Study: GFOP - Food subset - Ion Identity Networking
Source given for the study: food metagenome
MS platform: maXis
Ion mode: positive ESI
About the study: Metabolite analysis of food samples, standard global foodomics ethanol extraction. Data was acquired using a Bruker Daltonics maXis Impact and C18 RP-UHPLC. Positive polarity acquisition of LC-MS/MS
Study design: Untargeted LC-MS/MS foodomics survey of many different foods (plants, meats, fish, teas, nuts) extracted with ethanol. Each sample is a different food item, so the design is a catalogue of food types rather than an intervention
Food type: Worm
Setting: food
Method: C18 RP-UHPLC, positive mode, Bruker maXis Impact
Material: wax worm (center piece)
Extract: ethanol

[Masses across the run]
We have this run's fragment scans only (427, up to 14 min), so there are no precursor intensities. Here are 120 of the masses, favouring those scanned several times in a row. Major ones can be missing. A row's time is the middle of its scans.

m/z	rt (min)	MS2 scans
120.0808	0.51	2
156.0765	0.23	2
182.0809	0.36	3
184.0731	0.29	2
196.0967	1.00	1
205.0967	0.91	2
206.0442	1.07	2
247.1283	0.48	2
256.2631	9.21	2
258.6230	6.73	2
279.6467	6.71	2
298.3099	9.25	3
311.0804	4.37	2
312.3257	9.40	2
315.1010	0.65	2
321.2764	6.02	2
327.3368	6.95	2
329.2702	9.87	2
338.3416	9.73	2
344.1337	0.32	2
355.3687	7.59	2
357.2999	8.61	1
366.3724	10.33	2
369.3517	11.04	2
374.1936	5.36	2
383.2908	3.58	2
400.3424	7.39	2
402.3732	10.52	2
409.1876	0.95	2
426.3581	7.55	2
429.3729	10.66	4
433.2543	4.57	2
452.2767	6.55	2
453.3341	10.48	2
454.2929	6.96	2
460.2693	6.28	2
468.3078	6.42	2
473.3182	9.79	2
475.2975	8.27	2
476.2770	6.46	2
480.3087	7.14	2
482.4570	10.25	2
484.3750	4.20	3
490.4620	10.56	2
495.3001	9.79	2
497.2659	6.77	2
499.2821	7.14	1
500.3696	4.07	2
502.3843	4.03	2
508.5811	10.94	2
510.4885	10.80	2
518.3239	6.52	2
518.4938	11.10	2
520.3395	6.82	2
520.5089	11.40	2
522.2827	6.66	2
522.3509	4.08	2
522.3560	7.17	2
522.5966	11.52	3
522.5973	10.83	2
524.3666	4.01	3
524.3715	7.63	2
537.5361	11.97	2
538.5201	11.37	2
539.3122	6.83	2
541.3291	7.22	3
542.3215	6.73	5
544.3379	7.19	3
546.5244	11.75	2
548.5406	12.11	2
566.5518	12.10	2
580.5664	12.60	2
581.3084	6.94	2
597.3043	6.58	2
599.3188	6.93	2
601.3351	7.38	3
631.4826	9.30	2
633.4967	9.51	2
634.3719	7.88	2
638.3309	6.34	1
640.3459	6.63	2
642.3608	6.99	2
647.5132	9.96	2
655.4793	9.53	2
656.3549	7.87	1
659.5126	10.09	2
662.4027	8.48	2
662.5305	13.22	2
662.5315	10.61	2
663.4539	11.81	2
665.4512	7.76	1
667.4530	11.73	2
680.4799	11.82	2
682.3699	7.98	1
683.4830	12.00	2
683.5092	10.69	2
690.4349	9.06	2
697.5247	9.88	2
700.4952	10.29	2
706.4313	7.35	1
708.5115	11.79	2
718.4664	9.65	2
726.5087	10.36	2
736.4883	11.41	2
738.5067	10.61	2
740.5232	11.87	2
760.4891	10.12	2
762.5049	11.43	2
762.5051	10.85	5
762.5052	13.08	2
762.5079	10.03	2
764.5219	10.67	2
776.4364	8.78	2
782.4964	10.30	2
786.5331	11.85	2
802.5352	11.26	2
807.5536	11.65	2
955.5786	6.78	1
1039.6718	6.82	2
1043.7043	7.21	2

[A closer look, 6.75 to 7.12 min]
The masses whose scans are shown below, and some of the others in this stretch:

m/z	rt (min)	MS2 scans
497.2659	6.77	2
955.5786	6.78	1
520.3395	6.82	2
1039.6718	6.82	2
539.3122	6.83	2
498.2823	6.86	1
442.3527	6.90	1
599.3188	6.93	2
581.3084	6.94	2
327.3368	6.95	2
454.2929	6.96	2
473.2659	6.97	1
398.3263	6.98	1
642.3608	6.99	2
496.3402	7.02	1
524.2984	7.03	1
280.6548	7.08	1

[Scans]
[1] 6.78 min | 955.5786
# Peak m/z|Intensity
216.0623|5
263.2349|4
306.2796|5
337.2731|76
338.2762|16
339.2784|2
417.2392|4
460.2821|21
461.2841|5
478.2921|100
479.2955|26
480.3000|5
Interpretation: Ion formula probably C46H89N2O14P2+. Estimated probability 0.82. Class: Glycerophospholipids.
Peaks: 478.2921 C23H45NO7P+; 460.2821 C23H43NO6P+; 337.2731 C21H37O3+; 306.2796 C20H36NO+; 216.0623 C5H15NO6P+

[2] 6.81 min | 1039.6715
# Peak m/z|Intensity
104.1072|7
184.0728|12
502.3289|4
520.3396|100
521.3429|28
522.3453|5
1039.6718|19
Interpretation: Ion formula probably C52H101N2O14P2+. Some main peaks are unassigned, so the spectrum may be mixed.

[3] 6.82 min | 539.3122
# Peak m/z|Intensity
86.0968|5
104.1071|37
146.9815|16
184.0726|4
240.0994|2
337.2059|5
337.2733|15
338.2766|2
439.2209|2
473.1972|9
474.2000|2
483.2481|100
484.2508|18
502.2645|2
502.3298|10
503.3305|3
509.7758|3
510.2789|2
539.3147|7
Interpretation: Fragments with one fitting formula: 104.1071 C5H14NO+, 86.0968 C5H12N+. Often a marker: 104.1071 (choline); isomers are possible.

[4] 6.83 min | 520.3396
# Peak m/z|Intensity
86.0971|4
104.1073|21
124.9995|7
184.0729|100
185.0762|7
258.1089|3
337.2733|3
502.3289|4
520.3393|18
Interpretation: lysophosphatidylcholine; LPC 18:2; C26H50NO7P; [M+H]+.
Peaks: 520.3393 precursor; 502.3289 C26H49NO6P+ loss of H2O; 184.0729 C5H15NO4P+; 124.9995 C2H6O4P+; 104.1073 C5H14NO+; 86.0971 C5H12N+

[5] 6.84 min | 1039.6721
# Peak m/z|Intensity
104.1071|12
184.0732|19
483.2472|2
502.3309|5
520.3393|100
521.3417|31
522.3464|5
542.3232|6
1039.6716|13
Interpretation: Comes out with scan 4, and the two masses fit one molecule, C26H50NO7P, as [M+H]+ there and [2M+H]+ here. So this ion is probably C52H101N2O14P2+.

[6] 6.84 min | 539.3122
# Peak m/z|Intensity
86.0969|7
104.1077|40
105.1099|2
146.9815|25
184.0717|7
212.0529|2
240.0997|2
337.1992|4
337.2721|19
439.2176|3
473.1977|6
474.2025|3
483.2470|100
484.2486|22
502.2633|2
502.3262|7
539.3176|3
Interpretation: Fragments with one fitting formula: 104.1077 C5H14NO+, 86.0969 C5H12N+. Often a marker: 104.1077 (choline); isomers are possible.

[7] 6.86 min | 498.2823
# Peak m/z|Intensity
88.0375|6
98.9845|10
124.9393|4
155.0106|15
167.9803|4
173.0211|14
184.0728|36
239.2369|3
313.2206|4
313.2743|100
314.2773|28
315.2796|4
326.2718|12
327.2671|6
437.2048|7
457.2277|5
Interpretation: Probably LPS 16:0, C22H44NO9P, as [M+H]+. Estimated probability 0.74.
Peaks: 313.2743 C19H37O3+ loss of C3H8NO6P; 184.0728 C5H15NO4P+; 173.0211 C3H10O6P+; 155.0106 C3H8O5P+; 98.9845 H4O4P+

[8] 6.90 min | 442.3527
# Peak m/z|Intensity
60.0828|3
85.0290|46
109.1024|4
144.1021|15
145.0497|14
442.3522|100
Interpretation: [M+H]+ of CAR 18:1;O, C25H47NO5 (rule-based lipid annotation).
Peaks: 442.3522 precursor; 145.0497 C6H9O4+; 144.1021 C7H14NO2+; 85.0290 C4H5O2+

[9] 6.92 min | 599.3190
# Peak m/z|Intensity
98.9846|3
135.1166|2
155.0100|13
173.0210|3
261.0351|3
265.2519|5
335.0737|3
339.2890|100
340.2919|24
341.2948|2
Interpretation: Likely formula C27H51O12P ([M+H]+, ion C27H52O12P+). Estimated probability 0.99. Class: Glycerophospholipids.
Peaks: 339.2890 C21H39O3+; 265.2519 C18H33O+; 155.0100 C3H8O5P+

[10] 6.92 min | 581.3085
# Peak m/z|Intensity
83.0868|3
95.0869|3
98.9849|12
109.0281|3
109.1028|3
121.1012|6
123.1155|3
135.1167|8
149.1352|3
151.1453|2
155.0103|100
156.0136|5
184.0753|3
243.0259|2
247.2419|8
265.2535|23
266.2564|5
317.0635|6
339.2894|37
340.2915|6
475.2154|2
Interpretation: Comes out with scan 9, and the two masses fit one molecule, C27H51O12P, as [M+H]+ there and [M+H-H2O]+ here. Tentatively the lipid LPI 18:1 (C27H51O12P, [M+H-H2O]+). Estimated probability 0.54.
Peaks: 339.2894 C21H39O3+; 317.0635 C9H18O10P+; 265.2535 C18H33O+; 247.2419 C18H31+; 155.0103 C3H8O5P+; 135.1167 C10H15+; 121.1012 C9H13+; 98.9849 H4O4P+

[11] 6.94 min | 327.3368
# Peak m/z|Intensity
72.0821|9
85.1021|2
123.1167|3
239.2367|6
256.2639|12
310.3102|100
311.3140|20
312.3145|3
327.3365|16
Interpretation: Likely formula C20H42N2O ([M+H]+, ion C20H43N2O+). Estimated probability 0.99. Class: Fatty Acyls.
Peaks: 327.3365 precursor; 310.3102 C20H40NO+ loss of NH3; 256.2639 C16H34NO+ loss of C4H9N; 239.2367 C16H31O+ loss of C4H12N2

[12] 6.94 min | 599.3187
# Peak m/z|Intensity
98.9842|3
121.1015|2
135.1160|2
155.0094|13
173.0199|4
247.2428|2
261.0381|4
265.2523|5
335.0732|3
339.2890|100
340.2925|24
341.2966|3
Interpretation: Appears at about the same time as scan 10, and the two masses fit one molecule, C27H51O12P, as [M+H-H2O]+ there and [M+H]+ here. The ion is then C27H52O12P+.
Peaks: 339.2890 C21H39O3+; 265.2523 C18H33O+

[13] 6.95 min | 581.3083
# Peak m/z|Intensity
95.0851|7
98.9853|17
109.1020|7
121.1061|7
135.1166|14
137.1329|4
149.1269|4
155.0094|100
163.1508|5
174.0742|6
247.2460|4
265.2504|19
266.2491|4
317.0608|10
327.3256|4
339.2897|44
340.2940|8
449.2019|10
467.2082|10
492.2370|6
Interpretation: Comes out with scan 9, and together they fit one molecule, C27H51O12P, as [M+H]+ there and [M+H-H2O]+ here. That would make the ion C27H50O11P+.

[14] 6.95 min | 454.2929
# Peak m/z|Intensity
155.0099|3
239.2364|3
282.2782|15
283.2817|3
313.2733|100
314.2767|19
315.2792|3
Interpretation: Level 3: LPE 16:0 | C21H44NO7P | [M+H]+.
Peaks: 313.2733 C19H37O3+ loss of C2H8NO4P; 282.2782 C18H36NO+ loss of C3H9O6P

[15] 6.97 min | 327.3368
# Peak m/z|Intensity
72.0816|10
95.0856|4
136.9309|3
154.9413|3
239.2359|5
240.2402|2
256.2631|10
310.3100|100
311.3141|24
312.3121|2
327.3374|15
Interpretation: Likely formula C20H42N2O ([M+H]+, ion C20H43N2O+). Estimated probability 0.99.
Peaks: 327.3374 precursor; 310.3100 C20H40NO+ loss of NH3; 256.2631 C16H34NO+ loss of C4H9N; 72.0816 C4H10N+

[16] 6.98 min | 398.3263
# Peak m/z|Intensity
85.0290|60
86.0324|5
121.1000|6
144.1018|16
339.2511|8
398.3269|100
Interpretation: Level 3: CAR 16:1 | C23H43NO4 | [M+H]+.
Peaks: 398.3269 precursor; 144.1018 C7H14NO2+; 85.0290 C4H5O2+

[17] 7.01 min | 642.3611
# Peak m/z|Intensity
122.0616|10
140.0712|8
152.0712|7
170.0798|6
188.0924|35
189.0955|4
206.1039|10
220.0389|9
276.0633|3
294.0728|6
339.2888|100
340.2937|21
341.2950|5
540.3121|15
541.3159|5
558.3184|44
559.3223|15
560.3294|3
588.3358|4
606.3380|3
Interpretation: Fragments with one fitting formula: 152.0712 C8H10NO2+, 140.0712 C7H10NO2+.

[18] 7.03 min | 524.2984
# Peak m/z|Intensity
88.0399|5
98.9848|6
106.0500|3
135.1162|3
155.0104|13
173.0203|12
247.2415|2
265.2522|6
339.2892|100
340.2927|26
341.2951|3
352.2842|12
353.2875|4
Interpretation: Level 3: C24H46NO9P | [M+H]+ | LPS 18:1 or isomer.
Peaks: 352.2842 C21H38NO3+ loss of C3H9O6P; 339.2892 C21H39O3+ loss of C3H8NO6P; 265.2522 C18H33O+; 173.0203 C3H10O6P+; 155.0104 C3H8O5P+; 106.0500 C3H8NO3+; 98.9848 H4O4P+; 88.0399 C3H6NO2+

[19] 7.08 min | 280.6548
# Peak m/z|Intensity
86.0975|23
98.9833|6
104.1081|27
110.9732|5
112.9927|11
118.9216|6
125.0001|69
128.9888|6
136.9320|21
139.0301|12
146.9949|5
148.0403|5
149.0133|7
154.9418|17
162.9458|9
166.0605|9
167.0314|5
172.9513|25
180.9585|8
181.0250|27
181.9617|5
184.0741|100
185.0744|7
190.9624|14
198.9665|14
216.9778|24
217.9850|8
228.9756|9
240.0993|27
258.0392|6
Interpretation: Likely inorganic or metal-containing ion. This scan alone may not settle the call. Estimated probability 0.78.

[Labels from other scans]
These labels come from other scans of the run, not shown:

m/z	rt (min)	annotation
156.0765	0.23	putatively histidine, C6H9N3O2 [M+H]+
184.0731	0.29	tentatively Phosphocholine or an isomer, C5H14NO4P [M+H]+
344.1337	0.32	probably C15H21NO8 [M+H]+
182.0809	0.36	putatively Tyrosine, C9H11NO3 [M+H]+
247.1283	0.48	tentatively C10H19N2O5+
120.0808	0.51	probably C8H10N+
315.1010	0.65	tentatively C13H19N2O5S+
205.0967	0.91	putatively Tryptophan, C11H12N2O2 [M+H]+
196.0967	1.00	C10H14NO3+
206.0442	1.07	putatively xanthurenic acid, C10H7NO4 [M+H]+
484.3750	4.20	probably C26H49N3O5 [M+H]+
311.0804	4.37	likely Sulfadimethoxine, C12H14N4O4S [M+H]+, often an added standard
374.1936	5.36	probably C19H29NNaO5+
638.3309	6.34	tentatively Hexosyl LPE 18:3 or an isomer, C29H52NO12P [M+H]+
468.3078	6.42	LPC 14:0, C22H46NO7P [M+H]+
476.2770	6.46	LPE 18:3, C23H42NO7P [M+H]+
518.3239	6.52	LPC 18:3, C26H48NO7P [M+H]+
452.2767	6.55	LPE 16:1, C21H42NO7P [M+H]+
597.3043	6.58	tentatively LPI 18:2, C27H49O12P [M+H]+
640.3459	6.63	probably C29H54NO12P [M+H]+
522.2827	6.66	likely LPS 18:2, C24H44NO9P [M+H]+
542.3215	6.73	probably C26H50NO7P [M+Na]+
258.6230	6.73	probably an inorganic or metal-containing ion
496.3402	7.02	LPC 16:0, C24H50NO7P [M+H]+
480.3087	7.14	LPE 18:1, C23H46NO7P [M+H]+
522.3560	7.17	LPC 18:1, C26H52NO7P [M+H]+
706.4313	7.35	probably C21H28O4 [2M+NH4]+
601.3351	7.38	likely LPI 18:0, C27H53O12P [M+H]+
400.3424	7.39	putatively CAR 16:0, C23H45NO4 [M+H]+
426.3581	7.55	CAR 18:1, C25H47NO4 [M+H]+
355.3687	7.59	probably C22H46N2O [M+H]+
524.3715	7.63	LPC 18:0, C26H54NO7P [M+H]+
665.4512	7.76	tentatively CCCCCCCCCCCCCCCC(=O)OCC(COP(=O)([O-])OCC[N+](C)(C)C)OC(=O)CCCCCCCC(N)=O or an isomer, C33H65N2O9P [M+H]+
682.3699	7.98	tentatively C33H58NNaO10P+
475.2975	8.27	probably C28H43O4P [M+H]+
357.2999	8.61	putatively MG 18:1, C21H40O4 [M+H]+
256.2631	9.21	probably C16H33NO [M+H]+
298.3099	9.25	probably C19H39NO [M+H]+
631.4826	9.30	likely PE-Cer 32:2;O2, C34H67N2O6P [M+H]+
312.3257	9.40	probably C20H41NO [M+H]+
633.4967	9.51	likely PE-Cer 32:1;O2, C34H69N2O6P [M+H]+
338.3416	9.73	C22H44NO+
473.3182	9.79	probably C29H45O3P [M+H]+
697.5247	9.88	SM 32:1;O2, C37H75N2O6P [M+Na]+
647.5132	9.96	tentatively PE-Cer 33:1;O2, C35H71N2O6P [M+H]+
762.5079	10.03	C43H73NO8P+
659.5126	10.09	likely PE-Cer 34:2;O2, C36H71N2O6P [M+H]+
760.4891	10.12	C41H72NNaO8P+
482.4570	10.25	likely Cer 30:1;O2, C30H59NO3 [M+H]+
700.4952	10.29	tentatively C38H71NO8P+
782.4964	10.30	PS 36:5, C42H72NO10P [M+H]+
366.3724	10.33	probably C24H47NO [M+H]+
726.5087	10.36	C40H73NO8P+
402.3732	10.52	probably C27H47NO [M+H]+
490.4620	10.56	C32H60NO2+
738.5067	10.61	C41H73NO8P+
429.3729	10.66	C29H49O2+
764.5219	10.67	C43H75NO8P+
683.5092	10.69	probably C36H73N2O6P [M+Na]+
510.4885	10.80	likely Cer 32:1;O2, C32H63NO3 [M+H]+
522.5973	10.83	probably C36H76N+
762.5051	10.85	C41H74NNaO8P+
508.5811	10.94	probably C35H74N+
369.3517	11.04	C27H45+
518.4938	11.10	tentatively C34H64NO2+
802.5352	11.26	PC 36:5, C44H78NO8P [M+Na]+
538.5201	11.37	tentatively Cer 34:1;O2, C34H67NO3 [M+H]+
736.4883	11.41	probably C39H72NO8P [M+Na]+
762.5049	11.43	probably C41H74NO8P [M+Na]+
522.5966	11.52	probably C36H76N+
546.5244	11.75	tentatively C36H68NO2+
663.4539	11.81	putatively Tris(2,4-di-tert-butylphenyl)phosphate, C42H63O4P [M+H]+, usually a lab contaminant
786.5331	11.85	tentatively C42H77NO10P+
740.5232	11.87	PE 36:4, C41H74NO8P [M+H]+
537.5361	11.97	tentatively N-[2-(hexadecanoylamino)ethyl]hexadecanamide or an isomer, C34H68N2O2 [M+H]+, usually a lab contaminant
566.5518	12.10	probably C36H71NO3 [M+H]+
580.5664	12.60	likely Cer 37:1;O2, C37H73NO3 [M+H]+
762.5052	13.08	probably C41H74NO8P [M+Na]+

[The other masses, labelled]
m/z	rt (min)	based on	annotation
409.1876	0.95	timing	probably [2M+H]+ of the molecule that gives 205.0967 (putatively Tryptophan)
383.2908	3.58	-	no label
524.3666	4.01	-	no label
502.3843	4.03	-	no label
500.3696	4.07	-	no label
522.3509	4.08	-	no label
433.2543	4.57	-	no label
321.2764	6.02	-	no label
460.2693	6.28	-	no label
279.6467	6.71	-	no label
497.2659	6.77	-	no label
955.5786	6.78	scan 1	tentatively C46H89N2O14P2+
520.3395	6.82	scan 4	LPC 18:2, C26H50NO7P [M+H]+
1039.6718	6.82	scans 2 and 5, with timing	probably [2M+H]+ of the molecule that gives 520.3395 (LPC 18:2)
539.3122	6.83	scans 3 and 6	no label
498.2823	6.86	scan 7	likely LPS 16:0, C22H44NO9P [M+H]+
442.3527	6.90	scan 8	CAR 18:1;O, C25H47NO5 [M+H]+
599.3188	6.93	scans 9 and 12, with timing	probably [M+H]+ of the molecule that gives 581.3084 (tentatively LPI 18:1)
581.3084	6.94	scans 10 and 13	tentatively LPI 18:1, C27H51O12P [M+H-H2O]+
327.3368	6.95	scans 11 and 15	probably C20H42N2O [M+H]+
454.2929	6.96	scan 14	LPE 16:0, C21H44NO7P [M+H]+
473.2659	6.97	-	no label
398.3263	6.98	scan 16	CAR 16:1, C23H43NO4 [M+H]+
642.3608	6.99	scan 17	no label
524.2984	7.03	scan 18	tentatively LPS 18:1 or an isomer, C24H46NO9P [M+H]+
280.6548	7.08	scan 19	probably an inorganic or metal-containing ion
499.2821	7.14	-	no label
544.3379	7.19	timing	probably [M+Na]+ of the molecule that gives 522.3560 (LPC 18:1)
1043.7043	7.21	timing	probably [2M+H]+ of the molecule that gives 522.3560 (LPC 18:1)
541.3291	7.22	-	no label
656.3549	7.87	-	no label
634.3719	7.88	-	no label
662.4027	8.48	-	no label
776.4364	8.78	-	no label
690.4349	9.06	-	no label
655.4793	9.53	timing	probably [M+Na]+ of the molecule that gives 633.4967 (likely PE-Cer 32:1;O2)
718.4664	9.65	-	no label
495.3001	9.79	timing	probably [M+Na]+ of the molecule that gives 473.3182 (C29H45O3P)
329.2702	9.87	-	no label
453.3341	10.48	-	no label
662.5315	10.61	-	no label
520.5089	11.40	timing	probably [M+H-H2O]+ of the molecule that gives 538.5201 (tentatively Cer 34:1;O2)
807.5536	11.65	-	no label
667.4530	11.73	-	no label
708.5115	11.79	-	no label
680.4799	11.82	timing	probably [M+NH4]+ of the molecule that gives 663.4539 (putatively Tris(2,4-di-tert-butylphenyl)phosphate), usually a lab contaminant
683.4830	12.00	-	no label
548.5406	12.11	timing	probably [M+H-H2O]+ of the molecule that gives 566.5518 (C36H71NO3)
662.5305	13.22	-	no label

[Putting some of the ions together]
- At 0.91 min, 2 masses probably come from one molecule, putatively Tryptophan (C11H12N2O2): 205.0967 [M+H]+ and 409.1876 [2M+H]+.
- At 6.82 min, 2 masses probably come from one molecule, LPC 18:2 (C26H50NO7P): 520.3395 [M+H]+ and 1039.6718 [2M+H]+.
- At 6.94 min, 2 masses probably come from one molecule, tentatively LPI 18:1 (C27H51O12P): 581.3084 [M+H-H2O]+ and 599.3188 [M+H]+.
- At 7.17 min, 3 masses probably come from one molecule, LPC 18:1 (C26H52NO7P): 522.3560 [M+H]+, 544.3379 [M+Na]+ and 1043.7043 [2M+H]+.
- At 9.51 min, 2 masses probably come from one molecule, likely PE-Cer 32:1;O2 (C34H69N2O6P): 633.4967 [M+H]+ and 655.4793 [M+Na]+.
- At 9.79 min, 2 masses probably come from one molecule, C29H45O3P: 473.3182 [M+H]+ and 495.3001 [M+Na]+.
- At 11.37 min, 2 masses probably come from one molecule, tentatively Cer 34:1;O2 (C34H67NO3): 538.5201 [M+H]+ and 520.5089 [M+H-H2O]+.
- At 11.81 min, 2 masses probably come from one molecule, putatively Tris(2,4-di-tert-butylphenyl)phosphate (C42H63O4P), usually a lab contaminant: 663.4539 [M+H]+ and 680.4799 [M+NH4]+.
- At 12.10 min, 2 masses probably come from one molecule, C36H71NO3: 566.5518 [M+H]+ and 548.5406 [M+H-H2O]+.